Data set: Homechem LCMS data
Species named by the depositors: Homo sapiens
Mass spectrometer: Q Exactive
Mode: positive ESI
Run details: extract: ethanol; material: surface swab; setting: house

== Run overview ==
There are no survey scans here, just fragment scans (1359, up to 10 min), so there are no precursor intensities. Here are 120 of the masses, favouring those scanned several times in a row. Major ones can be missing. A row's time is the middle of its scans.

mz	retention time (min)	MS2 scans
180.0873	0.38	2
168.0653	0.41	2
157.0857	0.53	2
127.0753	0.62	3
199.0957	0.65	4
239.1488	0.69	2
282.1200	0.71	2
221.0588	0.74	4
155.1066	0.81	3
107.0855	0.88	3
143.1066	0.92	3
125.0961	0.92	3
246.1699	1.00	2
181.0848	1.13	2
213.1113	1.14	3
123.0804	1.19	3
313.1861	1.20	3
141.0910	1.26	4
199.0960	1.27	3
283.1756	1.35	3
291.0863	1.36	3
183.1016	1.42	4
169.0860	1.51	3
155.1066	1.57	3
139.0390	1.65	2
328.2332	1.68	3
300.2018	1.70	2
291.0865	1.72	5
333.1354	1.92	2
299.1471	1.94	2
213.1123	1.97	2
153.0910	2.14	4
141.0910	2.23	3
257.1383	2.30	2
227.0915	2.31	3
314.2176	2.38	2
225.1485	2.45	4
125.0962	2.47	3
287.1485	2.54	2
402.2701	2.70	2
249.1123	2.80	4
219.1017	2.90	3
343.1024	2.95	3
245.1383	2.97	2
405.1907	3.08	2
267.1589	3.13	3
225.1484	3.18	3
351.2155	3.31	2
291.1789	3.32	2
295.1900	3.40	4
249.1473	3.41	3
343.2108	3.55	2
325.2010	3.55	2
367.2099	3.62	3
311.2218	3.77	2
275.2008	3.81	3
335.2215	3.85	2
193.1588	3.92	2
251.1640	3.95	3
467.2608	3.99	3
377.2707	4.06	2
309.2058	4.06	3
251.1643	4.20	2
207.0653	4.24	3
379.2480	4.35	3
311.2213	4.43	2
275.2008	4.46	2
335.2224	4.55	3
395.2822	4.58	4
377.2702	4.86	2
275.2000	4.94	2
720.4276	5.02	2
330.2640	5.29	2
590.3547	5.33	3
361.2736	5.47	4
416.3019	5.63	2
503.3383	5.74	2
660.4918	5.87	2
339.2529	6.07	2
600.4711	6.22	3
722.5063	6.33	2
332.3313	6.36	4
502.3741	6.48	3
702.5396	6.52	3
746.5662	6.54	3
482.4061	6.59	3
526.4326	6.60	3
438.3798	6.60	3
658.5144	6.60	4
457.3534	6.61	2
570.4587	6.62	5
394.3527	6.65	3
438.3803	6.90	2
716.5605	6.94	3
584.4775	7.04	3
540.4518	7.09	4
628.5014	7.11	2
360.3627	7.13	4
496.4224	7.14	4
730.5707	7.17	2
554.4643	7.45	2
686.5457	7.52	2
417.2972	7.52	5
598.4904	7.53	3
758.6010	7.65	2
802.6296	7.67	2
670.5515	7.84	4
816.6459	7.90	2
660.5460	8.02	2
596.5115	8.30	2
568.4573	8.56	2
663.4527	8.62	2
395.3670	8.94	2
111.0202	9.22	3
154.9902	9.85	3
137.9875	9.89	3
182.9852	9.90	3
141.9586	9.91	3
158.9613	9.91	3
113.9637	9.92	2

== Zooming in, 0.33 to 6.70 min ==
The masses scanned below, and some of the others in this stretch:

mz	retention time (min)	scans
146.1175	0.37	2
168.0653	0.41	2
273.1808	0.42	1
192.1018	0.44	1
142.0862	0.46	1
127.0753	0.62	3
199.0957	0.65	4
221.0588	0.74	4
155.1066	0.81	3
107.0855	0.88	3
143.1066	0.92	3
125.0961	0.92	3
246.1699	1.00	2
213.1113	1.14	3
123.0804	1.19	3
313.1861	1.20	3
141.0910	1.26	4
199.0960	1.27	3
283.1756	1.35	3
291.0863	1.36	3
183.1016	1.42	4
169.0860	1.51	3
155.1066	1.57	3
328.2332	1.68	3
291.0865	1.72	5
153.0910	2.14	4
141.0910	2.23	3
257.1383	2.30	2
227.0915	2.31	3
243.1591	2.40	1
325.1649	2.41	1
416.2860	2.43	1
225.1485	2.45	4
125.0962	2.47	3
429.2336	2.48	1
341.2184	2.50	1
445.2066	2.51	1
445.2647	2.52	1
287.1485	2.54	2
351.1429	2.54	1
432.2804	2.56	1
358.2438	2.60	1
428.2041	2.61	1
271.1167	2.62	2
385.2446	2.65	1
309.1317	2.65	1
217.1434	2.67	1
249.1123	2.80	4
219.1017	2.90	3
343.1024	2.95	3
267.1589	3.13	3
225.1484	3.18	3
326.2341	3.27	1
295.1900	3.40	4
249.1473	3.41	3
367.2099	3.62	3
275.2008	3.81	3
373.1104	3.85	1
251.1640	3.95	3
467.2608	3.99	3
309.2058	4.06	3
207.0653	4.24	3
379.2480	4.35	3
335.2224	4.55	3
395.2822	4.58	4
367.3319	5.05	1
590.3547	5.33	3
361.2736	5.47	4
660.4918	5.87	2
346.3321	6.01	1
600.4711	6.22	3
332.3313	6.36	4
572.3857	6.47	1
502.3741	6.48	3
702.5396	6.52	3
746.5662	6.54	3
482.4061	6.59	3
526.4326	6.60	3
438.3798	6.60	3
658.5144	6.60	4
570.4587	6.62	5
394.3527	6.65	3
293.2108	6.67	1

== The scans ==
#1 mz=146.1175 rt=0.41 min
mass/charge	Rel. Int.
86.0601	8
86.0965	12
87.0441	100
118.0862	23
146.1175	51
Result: The ion is C7H16NO2+. (p = 1.00). Likely class: Carboxylic acids and derivatives.
Annotated peaks: 146.1175 C7H16NO2+ (precursor) | 118.0862 C5H12NO2+ | 87.0441 C4H7O2+ | 86.0965 C5H12N+ | 86.0601 C4H8NO+

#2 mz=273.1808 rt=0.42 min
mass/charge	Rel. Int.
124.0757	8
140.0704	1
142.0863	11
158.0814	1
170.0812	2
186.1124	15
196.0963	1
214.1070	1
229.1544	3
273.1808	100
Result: The ion is C13H25N2O4+. (p = 0.99).
Annotated peaks: 273.1808 C13H25N2O4+ (precursor) | 229.1544 C11H21N2O3+ | 214.1070 C10H16NO4+ | 196.0963 C10H14NO3+ | 186.1124 C9H16NO3+ | 170.0812 C8H12NO3+ | 158.0814 C7H12NO3+ | 142.0863 C7H12NO2+ | 140.0704 C7H10NO2+ | 124.0757 C7H10NO+

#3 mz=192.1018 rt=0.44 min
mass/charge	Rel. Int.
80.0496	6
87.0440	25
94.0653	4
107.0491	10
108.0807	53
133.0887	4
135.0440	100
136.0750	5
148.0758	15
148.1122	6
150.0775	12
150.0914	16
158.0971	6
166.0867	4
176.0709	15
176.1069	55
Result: The ion is C11H14NO2+. (p = 0.94).
Annotated peaks: 176.0709 C10H10NO2+ | 166.0867 C9H12NO2+ | 150.0914 C9H12NO+ | 148.1122 C10H14N+ | 148.0758 C9H10NO+ | 136.0750 C8H10NO+ | 135.0440 C8H7O2+ | 108.0807 C7H10N+ | 107.0491 C7H7O+ | 94.0653 C6H8N+ | 87.0440 C4H7O2+ | 80.0496 C5H6N+

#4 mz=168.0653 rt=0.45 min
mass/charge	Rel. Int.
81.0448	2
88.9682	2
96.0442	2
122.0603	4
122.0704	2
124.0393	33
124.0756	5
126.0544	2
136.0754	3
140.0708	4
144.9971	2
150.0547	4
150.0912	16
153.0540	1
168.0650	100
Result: The ion is C8H10NO3+. (p = 0.99).
Annotated peaks: 168.0650 C8H10NO3+ (precursor) | 150.0547 C8H8NO2+ | 140.0708 C7H10NO2+ | 126.0544 C6H8NO2+ | 124.0756 C7H10NO+ | 124.0393 C6H6NO2+ | 122.0603 C7H8NO+ | 96.0442 C5H6NO+

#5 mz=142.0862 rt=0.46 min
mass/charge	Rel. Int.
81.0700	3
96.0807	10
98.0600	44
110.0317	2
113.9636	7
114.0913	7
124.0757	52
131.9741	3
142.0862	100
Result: The ion is C7H12NO2+. (p = 1.00).
Annotated peaks: 142.0862 C7H12NO2+ (precursor) | 124.0757 C7H10NO+ | 114.0913 C6H12NO+ | 98.0600 C5H8NO+ | 96.0807 C6H10N+ | 81.0700 C6H9+

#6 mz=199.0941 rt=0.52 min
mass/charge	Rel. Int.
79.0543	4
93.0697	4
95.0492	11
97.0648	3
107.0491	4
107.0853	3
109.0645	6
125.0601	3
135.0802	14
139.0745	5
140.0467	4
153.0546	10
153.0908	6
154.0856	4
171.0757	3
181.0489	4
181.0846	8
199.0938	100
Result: Best ion formula, uncertain: C6H11N6O2+. This scan alone may not settle the call.

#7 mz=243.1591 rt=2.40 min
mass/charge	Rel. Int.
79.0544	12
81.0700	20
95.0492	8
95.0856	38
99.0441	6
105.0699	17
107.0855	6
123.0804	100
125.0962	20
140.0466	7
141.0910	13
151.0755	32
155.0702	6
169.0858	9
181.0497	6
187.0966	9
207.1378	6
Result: C13H23O4+; most likely C13H22O4 as [M+H]+. No structure assigned. (p = 0.89).
Annotated peaks: 207.1378 C13H19O2+ | 187.0966 C9H15O4+ | 169.0858 C9H13O3+ | 155.0702 C8H11O3+ | 141.0910 C8H13O2+ | 125.0962 C8H13O+ | 123.0804 C8H11O+ | 107.0855 C8H11+ | 105.0699 C8H9+ | 99.0441 C5H7O2+ | 95.0856 C7H11+ | 95.0492 C6H7O+ | 81.0700 C6H9+ | 79.0544 C6H7+

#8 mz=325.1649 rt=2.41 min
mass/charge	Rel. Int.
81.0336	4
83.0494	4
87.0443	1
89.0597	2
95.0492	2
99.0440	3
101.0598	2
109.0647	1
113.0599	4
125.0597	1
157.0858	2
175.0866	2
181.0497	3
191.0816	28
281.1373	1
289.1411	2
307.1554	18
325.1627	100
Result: Likely metal adduct ion. (p = 0.65)

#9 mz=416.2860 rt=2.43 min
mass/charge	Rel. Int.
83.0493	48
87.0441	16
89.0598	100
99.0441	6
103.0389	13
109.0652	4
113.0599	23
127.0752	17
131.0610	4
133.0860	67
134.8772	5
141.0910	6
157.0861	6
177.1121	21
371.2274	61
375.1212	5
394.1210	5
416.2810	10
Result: C18H42NO9+; most likely C18H38O9 as [M+NH4]+. No structure assigned. This scan alone may not settle the call. (p = 0.71).
Annotated peaks: 416.2810 C18H42NO9+ (precursor) | 371.2274 C16H35O9+ | 177.1121 C8H17O4+ | 157.0861 C8H13O3+ | 141.0910 C8H13O2+ | 133.0860 C6H13O3+ | 127.0752 C7H11O2+ | 113.0599 C6H9O2+ | 109.0652 C7H9O+ | 103.0389 C4H7O3+ | 99.0441 C5H7O2+ | 89.0598 C4H9O2+ | 87.0441 C4H7O2+ | 83.0493 C5H7O+

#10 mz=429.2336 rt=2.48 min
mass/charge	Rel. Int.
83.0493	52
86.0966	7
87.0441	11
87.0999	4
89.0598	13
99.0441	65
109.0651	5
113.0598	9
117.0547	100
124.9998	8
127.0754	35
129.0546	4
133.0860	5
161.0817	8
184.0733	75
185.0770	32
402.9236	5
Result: Small ions: 133.0860 C6H13O3+, 127.0754 C7H11O2+, 117.0547 C5H9O3+, 113.0598 C6H9O2+, 99.0441 C5H7O2+, 89.0598 C4H9O2+, 87.0441 C4H7O2+, 86.0966 C5H12N+, 83.0493 C5H7O+.

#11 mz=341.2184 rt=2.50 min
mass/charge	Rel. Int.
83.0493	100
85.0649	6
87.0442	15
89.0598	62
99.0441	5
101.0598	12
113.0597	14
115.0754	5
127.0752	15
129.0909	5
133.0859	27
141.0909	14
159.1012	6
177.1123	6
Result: [M+H]+ of C15H32O8; best candidate, uncertain: COCCOCCOCCOCCOCCOCCOCCO. (p = 0.57). Likely class: Organooxygen compounds. This scan alone may not settle the call.
Annotated peaks: 177.1123 C8H17O4+ | 159.1012 C8H15O3+ | 141.0909 C8H13O2+ | 133.0859 C6H13O3+ | 129.0909 C7H13O2+ | 127.0752 C7H11O2+ | 115.0754 C6H11O2+ | 113.0597 C6H9O2+ | 101.0598 C5H9O2+ | 99.0441 C5H7O2+ | 89.0598 C4H9O2+ | 87.0442 C4H7O2+ | 85.0649 C5H9O+ | 83.0493 C5H7O+
Candidates for C15H32O8 [M+H]+, with the chance of each: 0.57 COCCOCCOCCOCCOCCOCCOCCO | 0.43 none of these

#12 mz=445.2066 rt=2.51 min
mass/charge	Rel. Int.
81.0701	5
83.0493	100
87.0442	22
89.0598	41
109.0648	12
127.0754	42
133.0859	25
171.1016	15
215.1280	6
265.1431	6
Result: C21H33O10+; most likely C21H32O10 as [M+H]+. No structure assigned. (p = 0.86).
Annotated peaks: 265.1431 C15H21O4+ | 215.1280 C11H19O4+ | 171.1016 C9H15O3+ | 133.0859 C6H13O3+ | 127.0754 C7H11O2+ | 109.0648 C7H9O+ | 89.0598 C4H9O2+ | 87.0442 C4H7O2+ | 83.0493 C5H7O+ | 81.0701 C6H9+

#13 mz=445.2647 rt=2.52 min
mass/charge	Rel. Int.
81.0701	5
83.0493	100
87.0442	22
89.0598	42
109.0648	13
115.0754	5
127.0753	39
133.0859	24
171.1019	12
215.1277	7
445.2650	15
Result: C19H41O11+; most likely C19H40O11 as [M+H]+. No structure assigned. (p = 0.81).
Annotated peaks: 445.2650 C19H41O11+ (precursor) | 215.1277 C11H19O4+ | 171.1019 C9H15O3+ | 133.0859 C6H13O3+ | 127.0753 C7H11O2+ | 115.0754 C6H11O2+ | 109.0648 C7H9O+ | 89.0598 C4H9O2+ | 87.0442 C4H7O2+ | 83.0493 C5H7O+ | 81.0701 C6H9+

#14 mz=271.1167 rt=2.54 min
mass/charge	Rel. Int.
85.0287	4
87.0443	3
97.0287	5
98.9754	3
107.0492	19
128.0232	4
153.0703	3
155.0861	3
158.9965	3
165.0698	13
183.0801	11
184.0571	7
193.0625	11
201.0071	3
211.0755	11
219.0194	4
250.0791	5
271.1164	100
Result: Small ions: 155.0861 C12H11+, 153.0703 C12H9+, 107.0492 C7H7O+, 97.0287 C5H5O2+, 87.0443 C4H7O2+, 85.0287 C4H5O2+.

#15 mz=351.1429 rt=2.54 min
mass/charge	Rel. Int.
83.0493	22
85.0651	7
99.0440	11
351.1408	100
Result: Best ion formula, uncertain: C16H24NaO7+. This scan alone may not settle the call. (p = 0.78).
Annotated peaks: 351.1408 C16H24NaO7+ (precursor) | 99.0440 C5H7O2+ | 85.0651 C5H9O+ | 83.0493 C5H7O+

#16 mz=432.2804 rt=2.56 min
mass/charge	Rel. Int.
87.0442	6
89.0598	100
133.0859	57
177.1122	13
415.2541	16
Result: Likely Nonaethylene glycol, OCCOCCOCCOCCOCCOCCOCCOCCOCCO (C18H38O10, [M+NH4]+). (p = 0.88). Likely class: Organooxygen compounds.
Annotated peaks: 415.2541 C18H39O10+ | 177.1122 C8H17O4+ | 133.0859 C6H13O3+ | 89.0598 C4H9O2+ | 87.0442 C4H7O2+
Candidates for C18H38O10 [M+NH4]+, with the chance of each: 0.88 Nonaethylene glycol, OCCOCCOCCOCCOCCOCCOCCOCCOCCO | 0.12 none of these

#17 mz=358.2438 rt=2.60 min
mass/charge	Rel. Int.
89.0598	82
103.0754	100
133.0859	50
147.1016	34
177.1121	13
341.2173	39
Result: Likely COCCOCCOCCOCCOCCOCCOCCO (C15H32O8, [M+NH4]+). (p = 0.76). Likely class: Organooxygen compounds.
Annotated peaks: 341.2173 C15H33O8+ | 177.1121 C8H17O4+ | 147.1016 C7H15O3+ | 133.0859 C6H13O3+ | 103.0754 C5H11O2+ | 89.0598 C4H9O2+
Candidates for C15H32O8 [M+NH4]+, with the chance of each: 0.76 COCCOCCOCCOCCOCCOCCOCCO | 0.24 none of these

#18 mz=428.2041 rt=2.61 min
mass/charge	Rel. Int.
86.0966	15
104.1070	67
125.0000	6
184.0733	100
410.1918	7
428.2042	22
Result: Probably LPC 9:1;O2, C17H34NO9P, as [M+H]+. (p = 0.78).
Annotated peaks: 428.2042 C17H35NO9P+ (precursor) | 184.0733 C5H15NO4P+ | 125.0000 C2H6O4P+ | 104.1070 C5H14NO+ | 86.0966 C5H12N+

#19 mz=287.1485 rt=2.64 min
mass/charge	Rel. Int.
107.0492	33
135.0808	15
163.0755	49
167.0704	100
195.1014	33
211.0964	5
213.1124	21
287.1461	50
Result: [M+H]+ of C14H22O6; best candidate, uncertain: COc1cc(CCCO)cc(OC)c1OC(CO)CO. (p = 0.68). Likely class: Benzene and substituted derivatives.
Annotated peaks: 287.1461 C14H23O6+ (precursor) | 213.1124 C11H17O4+ | 211.0964 C11H15O4+ | 195.1014 C11H15O3+ | 167.0704 C9H11O3+ | 135.0808 C9H11O+ | 107.0492 C7H7O+
Candidates for C14H22O6 [M+H]+, with the chance of each: 0.68 COc1cc(CCCO)cc(OC)c1OC(CO)CO | 0.32 none of these

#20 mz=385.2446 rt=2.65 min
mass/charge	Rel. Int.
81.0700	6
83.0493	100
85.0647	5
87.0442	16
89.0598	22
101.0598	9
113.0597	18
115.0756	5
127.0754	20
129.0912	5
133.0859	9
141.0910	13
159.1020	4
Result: C17H37O9+; most likely C17H36O9 as [M+H]+. No structure assigned. (p = 0.83).
Annotated peaks: 159.1020 C8H15O3+ | 141.0910 C8H13O2+ | 133.0859 C6H13O3+ | 129.0912 C7H13O2+ | 127.0754 C7H11O2+ | 115.0756 C6H11O2+ | 113.0597 C6H9O2+ | 101.0598 C5H9O2+ | 89.0598 C4H9O2+ | 87.0442 C4H7O2+ | 85.0647 C5H9O+ | 83.0493 C5H7O+ | 81.0700 C6H9+

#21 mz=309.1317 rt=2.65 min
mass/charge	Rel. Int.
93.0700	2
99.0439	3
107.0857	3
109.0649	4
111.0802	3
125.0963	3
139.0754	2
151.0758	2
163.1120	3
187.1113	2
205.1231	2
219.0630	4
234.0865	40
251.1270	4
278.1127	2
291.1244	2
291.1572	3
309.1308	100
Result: [M+Na]+ of C14H22O6; best candidate, uncertain: COc1cc(CCCO)cc(OC)c1OC(CO)CO. (p = 0.50). Likely class: Benzene and substituted derivatives.
Annotated peaks: 309.1308 C14H22NaO6+ (precursor) | 251.1270 C14H19O4+ | 234.0865 C11H15NaO4+• | 219.0630 C10H12NaO4+ | 205.1231 C13H17O2+ | 187.1113 C13H15O+ | 163.1120 C11H15O+ | 151.0758 C9H11O2+ | 139.0754 C8H11O2+ | 125.0963 C8H13O+ | 111.0802 C7H11O+ | 109.0649 C7H9O+ | 107.0857 C8H11+ | 99.0439 C5H7O2+ | 93.0700 C7H9+
Candidates for C14H22O6 [M+Na]+, with the chance of each: 0.50 COc1cc(CCCO)cc(OC)c1OC(CO)CO | 0.50 none of these

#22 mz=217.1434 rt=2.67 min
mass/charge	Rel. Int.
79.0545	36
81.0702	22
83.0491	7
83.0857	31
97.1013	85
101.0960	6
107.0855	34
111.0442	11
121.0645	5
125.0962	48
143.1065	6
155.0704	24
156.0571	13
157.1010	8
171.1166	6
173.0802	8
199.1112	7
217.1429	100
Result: A weak lead: MG 8:0;O, C11H22O5, [M+H-H2O]+. (p = 0.69).
Annotated peaks: 217.1429 C11H21O4+ (precursor) | 173.0802 C8H13O4+ | 155.0704 C8H11O3+ | 143.1065 C8H15O2+ | 125.0962 C8H13O+ | 121.0645 C8H9O+ | 111.0442 C6H7O2+ | 107.0855 C8H11+ | 101.0960 C6H13O+ | 97.1013 C7H13+ | 83.0857 C6H11+ | 83.0491 C5H7O+ | 81.0702 C6H9+ | 79.0545 C6H7+

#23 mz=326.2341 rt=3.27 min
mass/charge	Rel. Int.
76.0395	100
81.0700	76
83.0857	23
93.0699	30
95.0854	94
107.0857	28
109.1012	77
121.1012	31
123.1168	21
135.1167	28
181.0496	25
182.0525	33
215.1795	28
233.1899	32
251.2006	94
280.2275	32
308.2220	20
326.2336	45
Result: The ion is C18H32NO4+. (p = 0.99). Likely class: Carboxylic acids and derivatives.
Annotated peaks: 326.2336 C18H32NO4+ (precursor) | 308.2220 C18H30NO3+ | 280.2275 C17H30NO2+ | 251.2006 C16H27O2+ | 233.1899 C16H25O+ | 215.1795 C16H23+ | 135.1167 C10H15+ | 123.1168 C9H15+ | 121.1012 C9H13+ | 109.1012 C8H13+ | 107.0857 C8H11+ | 95.0854 C7H11+ | 93.0699 C7H9+ | 83.0857 C6H11+ | 81.0700 C6H9+ | 76.0395 C2H6NO2+

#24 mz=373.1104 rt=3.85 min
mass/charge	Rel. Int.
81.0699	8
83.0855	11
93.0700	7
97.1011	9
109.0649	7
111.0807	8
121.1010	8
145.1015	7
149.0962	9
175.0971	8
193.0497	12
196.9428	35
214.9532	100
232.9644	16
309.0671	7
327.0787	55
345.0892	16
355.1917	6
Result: Small ions: 149.0962 C10H13O+, 145.1015 C11H13+, 121.1010 C9H13+, 111.0807 C7H11O+, 109.0649 C7H9O+, 97.1011 C7H13+, 93.0700 C7H9+, 83.0855 C6H11+, 81.0699 C6H9+.

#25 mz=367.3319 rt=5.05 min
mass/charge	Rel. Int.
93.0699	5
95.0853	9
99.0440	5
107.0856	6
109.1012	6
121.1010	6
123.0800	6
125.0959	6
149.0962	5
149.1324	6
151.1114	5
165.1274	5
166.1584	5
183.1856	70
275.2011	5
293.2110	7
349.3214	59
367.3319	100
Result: Best ion formula, uncertain: C22H43N2O2+. (p = 0.90).
Annotated peaks: 367.3319 C22H43N2O2+ (precursor) | 349.3214 C22H41N2O+ | 183.1856 C11H23N2+ | 166.1584 C11H20N+ | 165.1274 C11H17O+ | 151.1114 C10H15O+ | 149.1324 C11H17+ | 149.0962 C10H13O+ | 125.0959 C8H13O+ | 123.0800 C8H11O+ | 121.1010 C9H13+ | 109.1012 C8H13+ | 107.0856 C8H11+ | 99.0440 C5H7O2+ | 95.0853 C7H11+ | 93.0699 C7H9+

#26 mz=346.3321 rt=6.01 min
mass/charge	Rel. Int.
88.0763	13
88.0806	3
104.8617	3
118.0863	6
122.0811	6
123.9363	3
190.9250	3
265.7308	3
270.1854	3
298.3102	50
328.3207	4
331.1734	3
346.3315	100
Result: The ion is C20H44NO3+. (p = 1.00). Likely class: Organonitrogen compounds.
Annotated peaks: 346.3315 C20H44NO3+ (precursor) | 328.3207 C20H42NO2+ | 298.3102 C19H40NO+ | 122.0811 C4H12NO3+ | 118.0863 C5H12NO2+ | 88.0763 C4H10NO+
Candidates for C20H44NO3 [M]+, with the chance of each: 0.18 CCCCCCCCCCCCCCCC[N+](O)(CCO)CCO (in silico) | 0.82 none of these

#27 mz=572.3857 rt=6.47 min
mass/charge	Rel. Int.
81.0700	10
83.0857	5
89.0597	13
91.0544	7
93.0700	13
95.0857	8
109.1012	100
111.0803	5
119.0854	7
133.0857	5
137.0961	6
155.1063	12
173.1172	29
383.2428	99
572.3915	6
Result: Small ions: 173.1172 C9H17O3+, 137.0961 C9H13O+, 133.0857 C6H13O3+, 119.0854 C9H11+, 111.0803 C7H11O+, 109.1012 C8H13+, 95.0857 C7H11+, 93.0700 C7H9+, 91.0544 C7H7+, 89.0597 C4H9O2+, 81.0700 C6H9+.

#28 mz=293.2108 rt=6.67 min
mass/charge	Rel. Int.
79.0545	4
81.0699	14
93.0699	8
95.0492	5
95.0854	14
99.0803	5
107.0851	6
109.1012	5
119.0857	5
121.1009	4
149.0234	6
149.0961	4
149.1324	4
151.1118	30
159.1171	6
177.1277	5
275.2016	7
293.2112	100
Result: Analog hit: FA 17:2;O | [M+H-H2O]+ | delta +27.9949 | +CO. That gives C18H29O3+. Treat the relationship as a lead only.
Annotated peaks: 293.2112 C18H29O3+ (precursor) | 177.1277 C12H17O+ | 159.1171 C12H15+ | 151.1118 C10H15O+ | 149.1324 C11H17+ | 149.0961 C10H13O+ | 121.1009 C9H13+ | 119.0857 C9H11+ | 109.1012 C8H13+ | 107.0851 C8H11+ | 99.0803 C6H11O+ | 95.0854 C7H11+ | 95.0492 C6H7O+ | 93.0699 C7H9+ | 81.0699 C6H9+ | 79.0545 C6H7+

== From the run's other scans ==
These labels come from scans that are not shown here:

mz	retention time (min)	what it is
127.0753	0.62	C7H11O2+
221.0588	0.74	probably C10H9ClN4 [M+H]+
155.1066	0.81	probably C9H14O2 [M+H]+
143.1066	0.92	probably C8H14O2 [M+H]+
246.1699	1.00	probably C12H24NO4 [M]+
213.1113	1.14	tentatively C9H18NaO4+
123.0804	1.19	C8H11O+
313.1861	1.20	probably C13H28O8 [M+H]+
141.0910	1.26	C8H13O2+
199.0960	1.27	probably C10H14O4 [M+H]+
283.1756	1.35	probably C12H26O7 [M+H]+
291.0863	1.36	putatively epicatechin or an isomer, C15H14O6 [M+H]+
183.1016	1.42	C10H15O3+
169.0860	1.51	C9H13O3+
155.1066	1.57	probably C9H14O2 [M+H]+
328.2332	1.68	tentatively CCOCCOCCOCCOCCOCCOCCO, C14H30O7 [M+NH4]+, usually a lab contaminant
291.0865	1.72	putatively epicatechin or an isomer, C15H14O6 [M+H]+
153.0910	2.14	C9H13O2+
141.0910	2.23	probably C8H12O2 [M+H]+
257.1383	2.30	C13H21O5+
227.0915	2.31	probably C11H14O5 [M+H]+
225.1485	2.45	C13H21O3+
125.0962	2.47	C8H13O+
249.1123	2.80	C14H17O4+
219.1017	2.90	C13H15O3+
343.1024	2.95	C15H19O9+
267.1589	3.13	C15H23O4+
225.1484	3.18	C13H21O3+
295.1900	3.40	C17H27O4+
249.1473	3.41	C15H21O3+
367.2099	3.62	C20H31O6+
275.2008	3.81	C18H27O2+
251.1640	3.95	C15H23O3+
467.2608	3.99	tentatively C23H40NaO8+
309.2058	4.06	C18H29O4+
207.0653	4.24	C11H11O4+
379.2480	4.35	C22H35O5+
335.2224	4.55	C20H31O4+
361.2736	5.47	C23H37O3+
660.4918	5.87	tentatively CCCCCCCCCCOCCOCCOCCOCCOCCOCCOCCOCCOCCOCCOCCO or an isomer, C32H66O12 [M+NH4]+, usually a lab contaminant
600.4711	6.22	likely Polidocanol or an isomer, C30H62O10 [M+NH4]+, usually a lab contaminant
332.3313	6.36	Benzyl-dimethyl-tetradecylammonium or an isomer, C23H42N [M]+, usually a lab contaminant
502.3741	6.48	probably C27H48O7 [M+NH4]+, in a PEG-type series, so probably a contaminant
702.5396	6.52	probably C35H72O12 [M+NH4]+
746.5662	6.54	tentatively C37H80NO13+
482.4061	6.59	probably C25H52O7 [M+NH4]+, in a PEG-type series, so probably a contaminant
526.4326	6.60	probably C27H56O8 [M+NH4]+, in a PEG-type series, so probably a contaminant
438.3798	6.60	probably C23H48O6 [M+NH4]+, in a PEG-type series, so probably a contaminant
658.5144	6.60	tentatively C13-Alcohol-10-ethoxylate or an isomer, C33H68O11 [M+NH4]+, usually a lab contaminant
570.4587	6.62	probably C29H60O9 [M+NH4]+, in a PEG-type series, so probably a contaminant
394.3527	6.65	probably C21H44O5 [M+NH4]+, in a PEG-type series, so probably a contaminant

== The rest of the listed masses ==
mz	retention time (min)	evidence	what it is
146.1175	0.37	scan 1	C7H16NO2+
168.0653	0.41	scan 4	C8H10NO3+
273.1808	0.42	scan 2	C13H25N2O4+
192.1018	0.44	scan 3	C11H14NO2+
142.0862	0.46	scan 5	C7H12NO2+
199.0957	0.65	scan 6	tentatively C6H11N6O2+
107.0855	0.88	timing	probably [M+H-2H2O]+ of the molecule that gives 143.1066 (C8H14O2)
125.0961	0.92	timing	probably [M+H-H2O]+ of the molecule that gives 143.1066 (C8H14O2)
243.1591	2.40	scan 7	probably C13H22O4 [M+H]+
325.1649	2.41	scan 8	probably a metal adduct ion
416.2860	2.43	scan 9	probably C18H38O9 [M+NH4]+
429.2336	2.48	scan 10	no label
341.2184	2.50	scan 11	tentatively COCCOCCOCCOCCOCCOCCOCCO, C15H32O8 [M+H]+, usually a lab contaminant
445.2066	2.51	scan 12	probably C21H32O10 [M+H]+
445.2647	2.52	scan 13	probably C19H40O11 [M+H]+
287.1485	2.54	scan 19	tentatively COc1cc(CCCO)cc(OC)c1OC(CO)CO, C14H22O6 [M+H]+
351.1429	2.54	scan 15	tentatively C16H24NaO7+
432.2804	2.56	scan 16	likely Nonaethylene glycol, C18H38O10 [M+NH4]+, usually a lab contaminant
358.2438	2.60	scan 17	likely COCCOCCOCCOCCOCCOCCOCCO, C15H32O8 [M+NH4]+, usually a lab contaminant
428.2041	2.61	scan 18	likely LPC 9:1;O2, C17H34NO9P [M+H]+
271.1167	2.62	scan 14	no label
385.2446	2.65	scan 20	probably C17H36O9 [M+H]+, in a PEG-type series, so probably a contaminant
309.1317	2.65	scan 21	tentatively COc1cc(CCCO)cc(OC)c1OC(CO)CO, C14H22O6 [M+Na]+
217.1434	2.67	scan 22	tentatively MG 8:0;O, C11H22O5 [M+H-H2O]+
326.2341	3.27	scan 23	C18H32NO4+
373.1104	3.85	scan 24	no label
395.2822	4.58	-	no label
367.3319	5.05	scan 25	tentatively C22H43N2O2+
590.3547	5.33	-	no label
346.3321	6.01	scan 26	C20H44NO3+
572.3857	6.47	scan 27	no label
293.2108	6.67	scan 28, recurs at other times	C18H29O3+ (perhaps background, or a peak's tail)

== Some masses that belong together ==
- At 0.92 min, 3 masses probably come from one molecule, C8H14O2: 143.1066 [M+H]+, 125.0961 [M+H-H2O]+ and 107.0855 [M+H-2H2O]+.